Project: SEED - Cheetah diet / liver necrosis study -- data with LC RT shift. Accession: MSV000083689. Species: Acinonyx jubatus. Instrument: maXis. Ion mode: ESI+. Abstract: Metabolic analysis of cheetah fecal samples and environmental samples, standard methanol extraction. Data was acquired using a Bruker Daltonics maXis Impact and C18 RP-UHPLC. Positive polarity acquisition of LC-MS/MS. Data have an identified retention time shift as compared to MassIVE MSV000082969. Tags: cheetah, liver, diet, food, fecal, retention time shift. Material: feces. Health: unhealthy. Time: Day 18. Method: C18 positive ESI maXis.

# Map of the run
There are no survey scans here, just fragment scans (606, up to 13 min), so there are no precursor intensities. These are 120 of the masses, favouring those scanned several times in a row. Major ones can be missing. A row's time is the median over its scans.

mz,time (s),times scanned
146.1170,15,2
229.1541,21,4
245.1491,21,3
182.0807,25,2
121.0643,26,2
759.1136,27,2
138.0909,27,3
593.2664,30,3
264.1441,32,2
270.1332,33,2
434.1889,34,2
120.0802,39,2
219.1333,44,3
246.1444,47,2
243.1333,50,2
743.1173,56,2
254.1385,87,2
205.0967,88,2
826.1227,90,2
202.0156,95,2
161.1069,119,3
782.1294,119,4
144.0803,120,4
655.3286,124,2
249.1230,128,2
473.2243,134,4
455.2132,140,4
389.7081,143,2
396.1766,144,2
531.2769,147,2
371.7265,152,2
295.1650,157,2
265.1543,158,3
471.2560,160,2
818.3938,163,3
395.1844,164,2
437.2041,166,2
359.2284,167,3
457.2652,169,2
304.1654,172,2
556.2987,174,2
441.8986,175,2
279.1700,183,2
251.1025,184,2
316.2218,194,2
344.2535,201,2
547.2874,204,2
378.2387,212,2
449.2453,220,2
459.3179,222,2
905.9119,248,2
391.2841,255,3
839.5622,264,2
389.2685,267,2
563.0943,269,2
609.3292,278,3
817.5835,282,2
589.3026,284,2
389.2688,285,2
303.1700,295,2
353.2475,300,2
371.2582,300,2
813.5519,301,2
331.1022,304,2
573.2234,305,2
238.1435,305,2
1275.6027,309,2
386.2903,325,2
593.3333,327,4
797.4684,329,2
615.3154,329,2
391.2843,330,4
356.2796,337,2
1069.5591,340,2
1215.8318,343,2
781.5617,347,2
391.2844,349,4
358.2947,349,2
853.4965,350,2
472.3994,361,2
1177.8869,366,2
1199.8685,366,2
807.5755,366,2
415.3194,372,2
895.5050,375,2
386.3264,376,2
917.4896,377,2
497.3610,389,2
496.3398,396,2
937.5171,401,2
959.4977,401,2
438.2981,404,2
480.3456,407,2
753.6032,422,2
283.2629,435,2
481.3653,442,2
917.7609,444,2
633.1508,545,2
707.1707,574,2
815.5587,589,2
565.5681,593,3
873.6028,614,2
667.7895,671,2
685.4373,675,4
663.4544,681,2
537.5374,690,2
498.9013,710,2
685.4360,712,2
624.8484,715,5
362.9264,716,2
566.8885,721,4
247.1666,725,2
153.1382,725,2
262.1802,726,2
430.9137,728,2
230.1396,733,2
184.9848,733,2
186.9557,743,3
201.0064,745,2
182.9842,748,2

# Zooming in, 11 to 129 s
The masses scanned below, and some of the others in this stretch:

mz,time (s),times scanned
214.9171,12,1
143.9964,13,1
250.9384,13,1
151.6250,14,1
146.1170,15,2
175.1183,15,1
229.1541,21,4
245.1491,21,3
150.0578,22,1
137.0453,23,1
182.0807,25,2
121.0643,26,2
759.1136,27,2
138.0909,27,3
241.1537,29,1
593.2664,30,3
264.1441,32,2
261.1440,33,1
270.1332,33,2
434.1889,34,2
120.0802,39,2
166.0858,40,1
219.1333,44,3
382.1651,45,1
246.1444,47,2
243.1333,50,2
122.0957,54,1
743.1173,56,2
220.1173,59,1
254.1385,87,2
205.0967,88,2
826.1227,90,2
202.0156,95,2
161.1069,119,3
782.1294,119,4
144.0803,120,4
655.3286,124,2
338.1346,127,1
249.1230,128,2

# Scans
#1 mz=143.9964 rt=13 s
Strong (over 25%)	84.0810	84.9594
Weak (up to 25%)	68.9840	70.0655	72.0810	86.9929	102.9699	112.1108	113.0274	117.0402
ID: Not annotated.

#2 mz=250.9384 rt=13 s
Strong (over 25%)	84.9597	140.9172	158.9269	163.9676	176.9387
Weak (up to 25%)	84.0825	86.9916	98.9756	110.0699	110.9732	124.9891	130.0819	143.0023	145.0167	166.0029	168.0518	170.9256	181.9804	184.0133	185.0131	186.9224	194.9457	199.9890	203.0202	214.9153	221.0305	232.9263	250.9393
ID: Reads as inorganic or metal-containing ion.

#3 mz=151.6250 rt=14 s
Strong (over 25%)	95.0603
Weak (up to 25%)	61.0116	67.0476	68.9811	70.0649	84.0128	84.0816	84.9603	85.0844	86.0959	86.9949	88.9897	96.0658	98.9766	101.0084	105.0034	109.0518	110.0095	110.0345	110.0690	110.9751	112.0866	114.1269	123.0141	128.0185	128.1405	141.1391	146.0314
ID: Unassigned.

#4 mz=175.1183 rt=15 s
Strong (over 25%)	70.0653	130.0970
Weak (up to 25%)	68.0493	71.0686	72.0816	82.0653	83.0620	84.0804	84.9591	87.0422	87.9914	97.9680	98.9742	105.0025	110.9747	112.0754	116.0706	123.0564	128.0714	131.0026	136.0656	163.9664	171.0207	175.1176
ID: Likely Arginine, NC(N)=NCCCC(N)C(=O)O (C6H14N4O2, [M+H]+).
Peak formulas, by exact mass: 70.0653 C4H8N+ | 82.0653 C5H8N+ | 84.0804 C5H10N+ | 116.0706 C5H10NO2+ (piece *CCCC(N)C(=O)O) | 130.0970 C5H12N3O+ | 175.1176 precursor
Chance of each structure for C6H14N4O2 [M+H]+: Arginine, NC(N)=NCCCC(N)C(=O)O, p=79% | none of these, p=21%

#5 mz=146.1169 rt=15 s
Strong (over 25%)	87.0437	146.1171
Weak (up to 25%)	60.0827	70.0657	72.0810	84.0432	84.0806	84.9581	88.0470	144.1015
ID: Tentatively Acetylcholine, CC(=O)OCC[N+](C)(C)C (C7H16NO2, [M]+).
Peak formulas, by exact mass: 72.0810 C4H10N+ | 84.0432 C4H6NO+ | 84.0806 C5H10N+ | 87.0437 C4H7O2+ | 146.1171 precursor
Chance of each structure for C7H16NO2 [M]+: Acetylcholine, CC(=O)OCC[N+](C)(C)C, p=57% | Deoxycarnitine, C[N+](C)(C)CCCC(=O)O, p=9% | none of these, p=34%

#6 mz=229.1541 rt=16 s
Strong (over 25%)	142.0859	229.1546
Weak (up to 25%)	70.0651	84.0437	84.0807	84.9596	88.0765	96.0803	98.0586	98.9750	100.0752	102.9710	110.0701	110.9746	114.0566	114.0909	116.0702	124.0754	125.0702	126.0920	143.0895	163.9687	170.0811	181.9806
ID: Tentatively Tmap, CC(C(=O)N1CCCC1C(=O)[O-])[N+](C)(C)C (C11H21N2O3, [M]+).
Peak formulas, by exact mass: 70.0651 C4H8N+ | 84.0807 C5H10N+ | 96.0803 C6H10N+ | 114.0909 C6H12NO+ | 116.0702 C5H10NO2+ | 124.0754 C7H10NO+ | 142.0859 C7H12NO2+ | 229.1546 precursor
Chance of each structure: Tmap, CC(C(=O)N1CCCC1C(=O)[O-])[N+](C)(C)C as [M]+, p=64% | C[N+](C)(C)CCC(=O)N1CCCC1C(=O)O as [M]+ (in silico), p=3% | none of these, p=33%

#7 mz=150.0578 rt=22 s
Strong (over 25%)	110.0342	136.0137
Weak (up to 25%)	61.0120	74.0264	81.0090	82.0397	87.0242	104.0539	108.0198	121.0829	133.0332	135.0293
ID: Ion formula probably C5H12NO2S+. Some main peaks are unassigned, so the spectrum may be mixed.

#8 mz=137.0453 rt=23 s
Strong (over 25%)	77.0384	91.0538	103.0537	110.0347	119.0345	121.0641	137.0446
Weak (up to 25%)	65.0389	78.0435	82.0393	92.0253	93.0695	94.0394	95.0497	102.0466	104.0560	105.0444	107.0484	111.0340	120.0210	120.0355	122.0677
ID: Composition C5H5N4O+; not identified further. Some main peaks are unassigned, so the spectrum may be mixed.

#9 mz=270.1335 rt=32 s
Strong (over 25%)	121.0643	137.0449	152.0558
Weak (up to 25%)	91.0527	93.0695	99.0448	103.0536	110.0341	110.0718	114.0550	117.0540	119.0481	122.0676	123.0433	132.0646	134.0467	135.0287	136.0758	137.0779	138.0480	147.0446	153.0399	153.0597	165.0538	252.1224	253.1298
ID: Likely formula C13H19NO5 ([M+H]+, ion C13H20NO5+). Likely class: Phenols. A better scan would help confirm this.
Peak formulas, by exact mass: 93.0695 C7H9+ | 103.0536 C8H7+ | 121.0643 C8H9O+ | 123.0433 C7H7O2+ | 132.0646 C5H10NO3+ | 135.0287 C4H7O5+ | 136.0758 C8H10NO+ | 137.0449 C4H9O5+ | 152.0558 C4H10NO5+ | 165.0538 C9H9O3+ | 252.1224 C13H18NO4+

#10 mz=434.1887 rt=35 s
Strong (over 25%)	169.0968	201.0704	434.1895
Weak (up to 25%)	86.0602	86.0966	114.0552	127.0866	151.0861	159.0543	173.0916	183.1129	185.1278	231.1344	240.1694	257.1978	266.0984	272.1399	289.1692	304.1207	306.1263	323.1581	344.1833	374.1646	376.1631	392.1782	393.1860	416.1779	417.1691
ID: Likely formula C17H31N5O4S2 ([M+H]+, ion C17H32N5O4S2+). A better scan would help confirm this.
Peak formulas, by exact mass: 86.0602 C4H8NO+ | 86.0966 C5H12N+ | 114.0552 C5H8NO2+ | 127.0866 C6H11N2O+ | 151.0861 C8H11N2O+ | 159.0543 C9H7N2O+ | 169.0968 C8H13N2O2+ | 173.0916 C7H13N2O3+ | 183.1129 C9H15N2O2+ | 185.1278 C9H17N2O2+ | 231.1344 C10H19N2O4+ | 240.1694 C12H22N3O2+ | 266.0984 C9H20N3O2S2+ | 272.1399 C15H18N3O2+ | 289.1692 C12H25N4O2S+ | 304.1207 C14H18N5OS+ | 306.1263 C15H20N3O2S+ | 344.1833 C16H30N3OS2+ | 374.1646 C15H28N5O2S2+ | 392.1782 C15H30N5O3S2+ | 416.1779 C17H30N5O3S2+ | 434.1895 precursor

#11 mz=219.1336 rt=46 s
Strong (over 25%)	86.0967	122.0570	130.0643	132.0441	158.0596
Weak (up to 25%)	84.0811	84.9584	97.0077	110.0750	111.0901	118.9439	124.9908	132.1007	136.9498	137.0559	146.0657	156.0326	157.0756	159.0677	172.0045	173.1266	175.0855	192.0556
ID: [M+H]+ of C9H18N2O4; a weak lead is Serylleucine, CC(C)CC(NC(=O)C(N)CO)C(=O)O or something close to it.
Peak formulas, by exact mass: 84.0811 C5H10N+ | 86.0967 C5H12N+ | 130.0643 C9H8N+ | 132.1007 C6H14NO2+ | 137.0559 C3H9N2O4+
Chance of each structure for C9H18N2O4 [M+H]+: Serylleucine, CC(C)CC(NC(=O)C(N)CO)C(=O)O, p=16% | Ser-Ile, CCC(C)C(NC(=O)C(N)CO)C(=O)O, p=4% | none of these, p=80%

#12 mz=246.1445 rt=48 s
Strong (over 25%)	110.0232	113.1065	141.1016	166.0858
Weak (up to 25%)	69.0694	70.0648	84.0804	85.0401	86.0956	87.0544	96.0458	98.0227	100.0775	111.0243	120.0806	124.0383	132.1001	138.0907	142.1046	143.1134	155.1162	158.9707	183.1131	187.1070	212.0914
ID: [M+H]+ of C10H19N3O4; a weak lead is Asn-Leu, CC(C)CC(NC(=O)C(N)CC(N)=O)C(=O)O or something close to it.
Peak formulas, by exact mass: 85.0401 C3H5N2O+ | 86.0956 C5H12N+ | 87.0544 C3H7N2O+ | 98.0227 C4H4NO2+ | 110.0232 C5H4NO2+ | 113.1065 C6H13N2+ | 124.0383 C6H6NO2+ | 138.0907 C8H12NO+ | 141.1016 C7H13N2O+ | 166.0858 C9H12NO2+ | 183.1131 C9H15N2O2+ | 187.1070 C8H15N2O3+

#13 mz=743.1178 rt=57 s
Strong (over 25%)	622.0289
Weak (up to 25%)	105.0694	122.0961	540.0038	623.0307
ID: Small ions: 122.0961 C8H12N+, 105.0694 C8H9+.

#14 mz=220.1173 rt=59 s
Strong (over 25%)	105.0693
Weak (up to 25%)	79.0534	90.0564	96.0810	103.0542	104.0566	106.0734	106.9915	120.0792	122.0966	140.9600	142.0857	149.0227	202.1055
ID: Likely pantothenic acid, CC(C)(CO)C(O)C(=O)NCCC(=O)O (C9H17NO5, [M+H]+).
Peak formulas, by exact mass: 79.0534 C6H7+ | 103.0542 C8H7+ | 105.0693 C8H9+ | 122.0966 C8H12N+ | 142.0857 C7H12NO2+
Chance of each structure for C9H17NO5 [M+H]+: pantothenic acid, CC(C)(CO)C(O)C(=O)NCCC(=O)O, p=77% | none of these, p=23%

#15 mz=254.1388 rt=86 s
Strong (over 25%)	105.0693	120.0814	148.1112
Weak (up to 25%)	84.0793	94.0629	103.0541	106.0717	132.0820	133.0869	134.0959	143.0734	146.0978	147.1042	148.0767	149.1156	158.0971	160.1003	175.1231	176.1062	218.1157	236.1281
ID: Likely formula C13H19NO4 ([M+H]+, ion C13H20NO4+).
Peak formulas, by exact mass: 103.0541 C8H7+ | 105.0693 C8H9+ | 120.0814 C8H10N+ | 134.0959 C9H12N+ | 148.1112 C10H14N+ | 176.1062 C11H14NO+ | 218.1157 C13H16NO2+ | 236.1281 C13H18NO3+

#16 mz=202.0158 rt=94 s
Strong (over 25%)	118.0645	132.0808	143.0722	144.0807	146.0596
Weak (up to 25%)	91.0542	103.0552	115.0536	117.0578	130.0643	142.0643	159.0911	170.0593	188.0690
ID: No annotation.

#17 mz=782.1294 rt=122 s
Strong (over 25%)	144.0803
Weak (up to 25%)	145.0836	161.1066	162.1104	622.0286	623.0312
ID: Small ions: 161.1066 C10H13N2+, 144.0803 C10H10N+.

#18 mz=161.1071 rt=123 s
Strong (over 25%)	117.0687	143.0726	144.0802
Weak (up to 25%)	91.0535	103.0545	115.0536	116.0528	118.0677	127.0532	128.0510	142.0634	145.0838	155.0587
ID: Likely Tryptamine, NCCc1c[nH]c2ccccc12 (C10H12N2, [M+H]+).
Peak formulas, by exact mass: 91.0535 C7H7+ | 103.0545 C8H7+ | 115.0536 C9H7+ | 117.0687 C9H9+ | 143.0726 C10H9N+• | 144.0802 C10H10N+
Chance of each structure for C10H12N2 [M+H]+: Tryptamine, NCCc1c[nH]c2ccccc12, p=83% | none of these, p=17%

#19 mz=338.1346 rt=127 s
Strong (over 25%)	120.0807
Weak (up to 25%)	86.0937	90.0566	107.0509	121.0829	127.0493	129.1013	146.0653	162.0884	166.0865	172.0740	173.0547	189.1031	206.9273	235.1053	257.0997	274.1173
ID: [M+H]+ of C15H19N3O6; a weak lead is Gly-Asp-Phe, NCC(=O)NC(CC(=O)O)C(=O)NC(Cc1ccccc1)C(=O)O or something close to it.
Peak formulas, by exact mass: 120.0807 C8H10N+ | 127.0493 C5H7N2O2+ | 129.1013 C6H13N2O+ | 166.0865 C9H12NO2+ | 173.0547 C6H9N2O4+ | 274.1173 C14H16N3O3+
Chance of each structure for C15H19N3O6 [M+H]+: Gly-Asp-Phe, NCC(=O)NC(CC(=O)O)C(=O)NC(Cc1ccccc1)C(=O)O, p=33% | none of these, p=67%

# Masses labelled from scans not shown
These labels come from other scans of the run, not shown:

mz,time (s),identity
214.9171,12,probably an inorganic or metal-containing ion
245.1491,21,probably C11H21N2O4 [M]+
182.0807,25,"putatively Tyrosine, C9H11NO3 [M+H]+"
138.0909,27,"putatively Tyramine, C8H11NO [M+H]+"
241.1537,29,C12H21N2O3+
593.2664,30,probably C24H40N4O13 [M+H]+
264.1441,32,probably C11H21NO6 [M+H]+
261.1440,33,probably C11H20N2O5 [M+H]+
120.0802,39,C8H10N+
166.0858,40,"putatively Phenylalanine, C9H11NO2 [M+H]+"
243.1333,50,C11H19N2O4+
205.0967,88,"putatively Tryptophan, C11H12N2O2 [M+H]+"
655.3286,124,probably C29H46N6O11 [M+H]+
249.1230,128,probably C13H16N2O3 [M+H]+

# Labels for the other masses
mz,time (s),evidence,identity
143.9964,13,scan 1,not assigned
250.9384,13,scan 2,probably an inorganic or metal-containing ion
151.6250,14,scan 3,not assigned
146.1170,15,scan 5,"tentatively Acetylcholine, C7H16NO2 [M]+"
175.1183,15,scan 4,"likely Arginine, C6H14N4O2 [M+H]+"
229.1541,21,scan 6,"tentatively Tmap, C11H21N2O3 [M]+"
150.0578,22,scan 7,tentatively C5H12NO2S+ (the spectrum may be mixed)
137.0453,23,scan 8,probably C5H5N4O+ (the spectrum may be mixed)
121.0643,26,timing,probably [M+H-NH3]+ of the molecule that gives 138.0909 (putatively Tyramine)
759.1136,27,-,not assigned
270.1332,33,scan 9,probably C13H19NO5 [M+H]+
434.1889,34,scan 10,probably C17H31N5O4S2 [M+H]+
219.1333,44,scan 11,"tentatively Serylleucine or an isomer, C9H18N2O4 [M+H]+"
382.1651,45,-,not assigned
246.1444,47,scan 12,"tentatively Asn-Leu or an isomer, C10H19N3O4 [M+H]+"
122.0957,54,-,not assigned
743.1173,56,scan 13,not assigned
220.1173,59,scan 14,"likely pantothenic acid, C9H17NO5 [M+H]+"
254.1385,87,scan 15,probably C13H19NO4 [M+H]+
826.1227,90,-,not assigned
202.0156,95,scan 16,not assigned
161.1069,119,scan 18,"likely Tryptamine, C10H12N2 [M+H]+"
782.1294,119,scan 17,not assigned
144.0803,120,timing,probably [M+H-NH3]+ of the molecule that gives 161.1069 (likely Tryptamine)
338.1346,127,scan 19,"tentatively Gly-Asp-Phe or an isomer, C15H19N3O6 [M+H]+"

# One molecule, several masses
- At 27 s, 2 masses probably come from one molecule, putatively Tyramine (C8H11NO): 138.0909 [M+H]+ and 121.0643 [M+H-NH3]+.
- At 119 s, 2 masses probably come from one molecule, likely Tryptamine (C10H12N2): 161.1069 [M+H]+ and 144.0803 [M+H-NH3]+.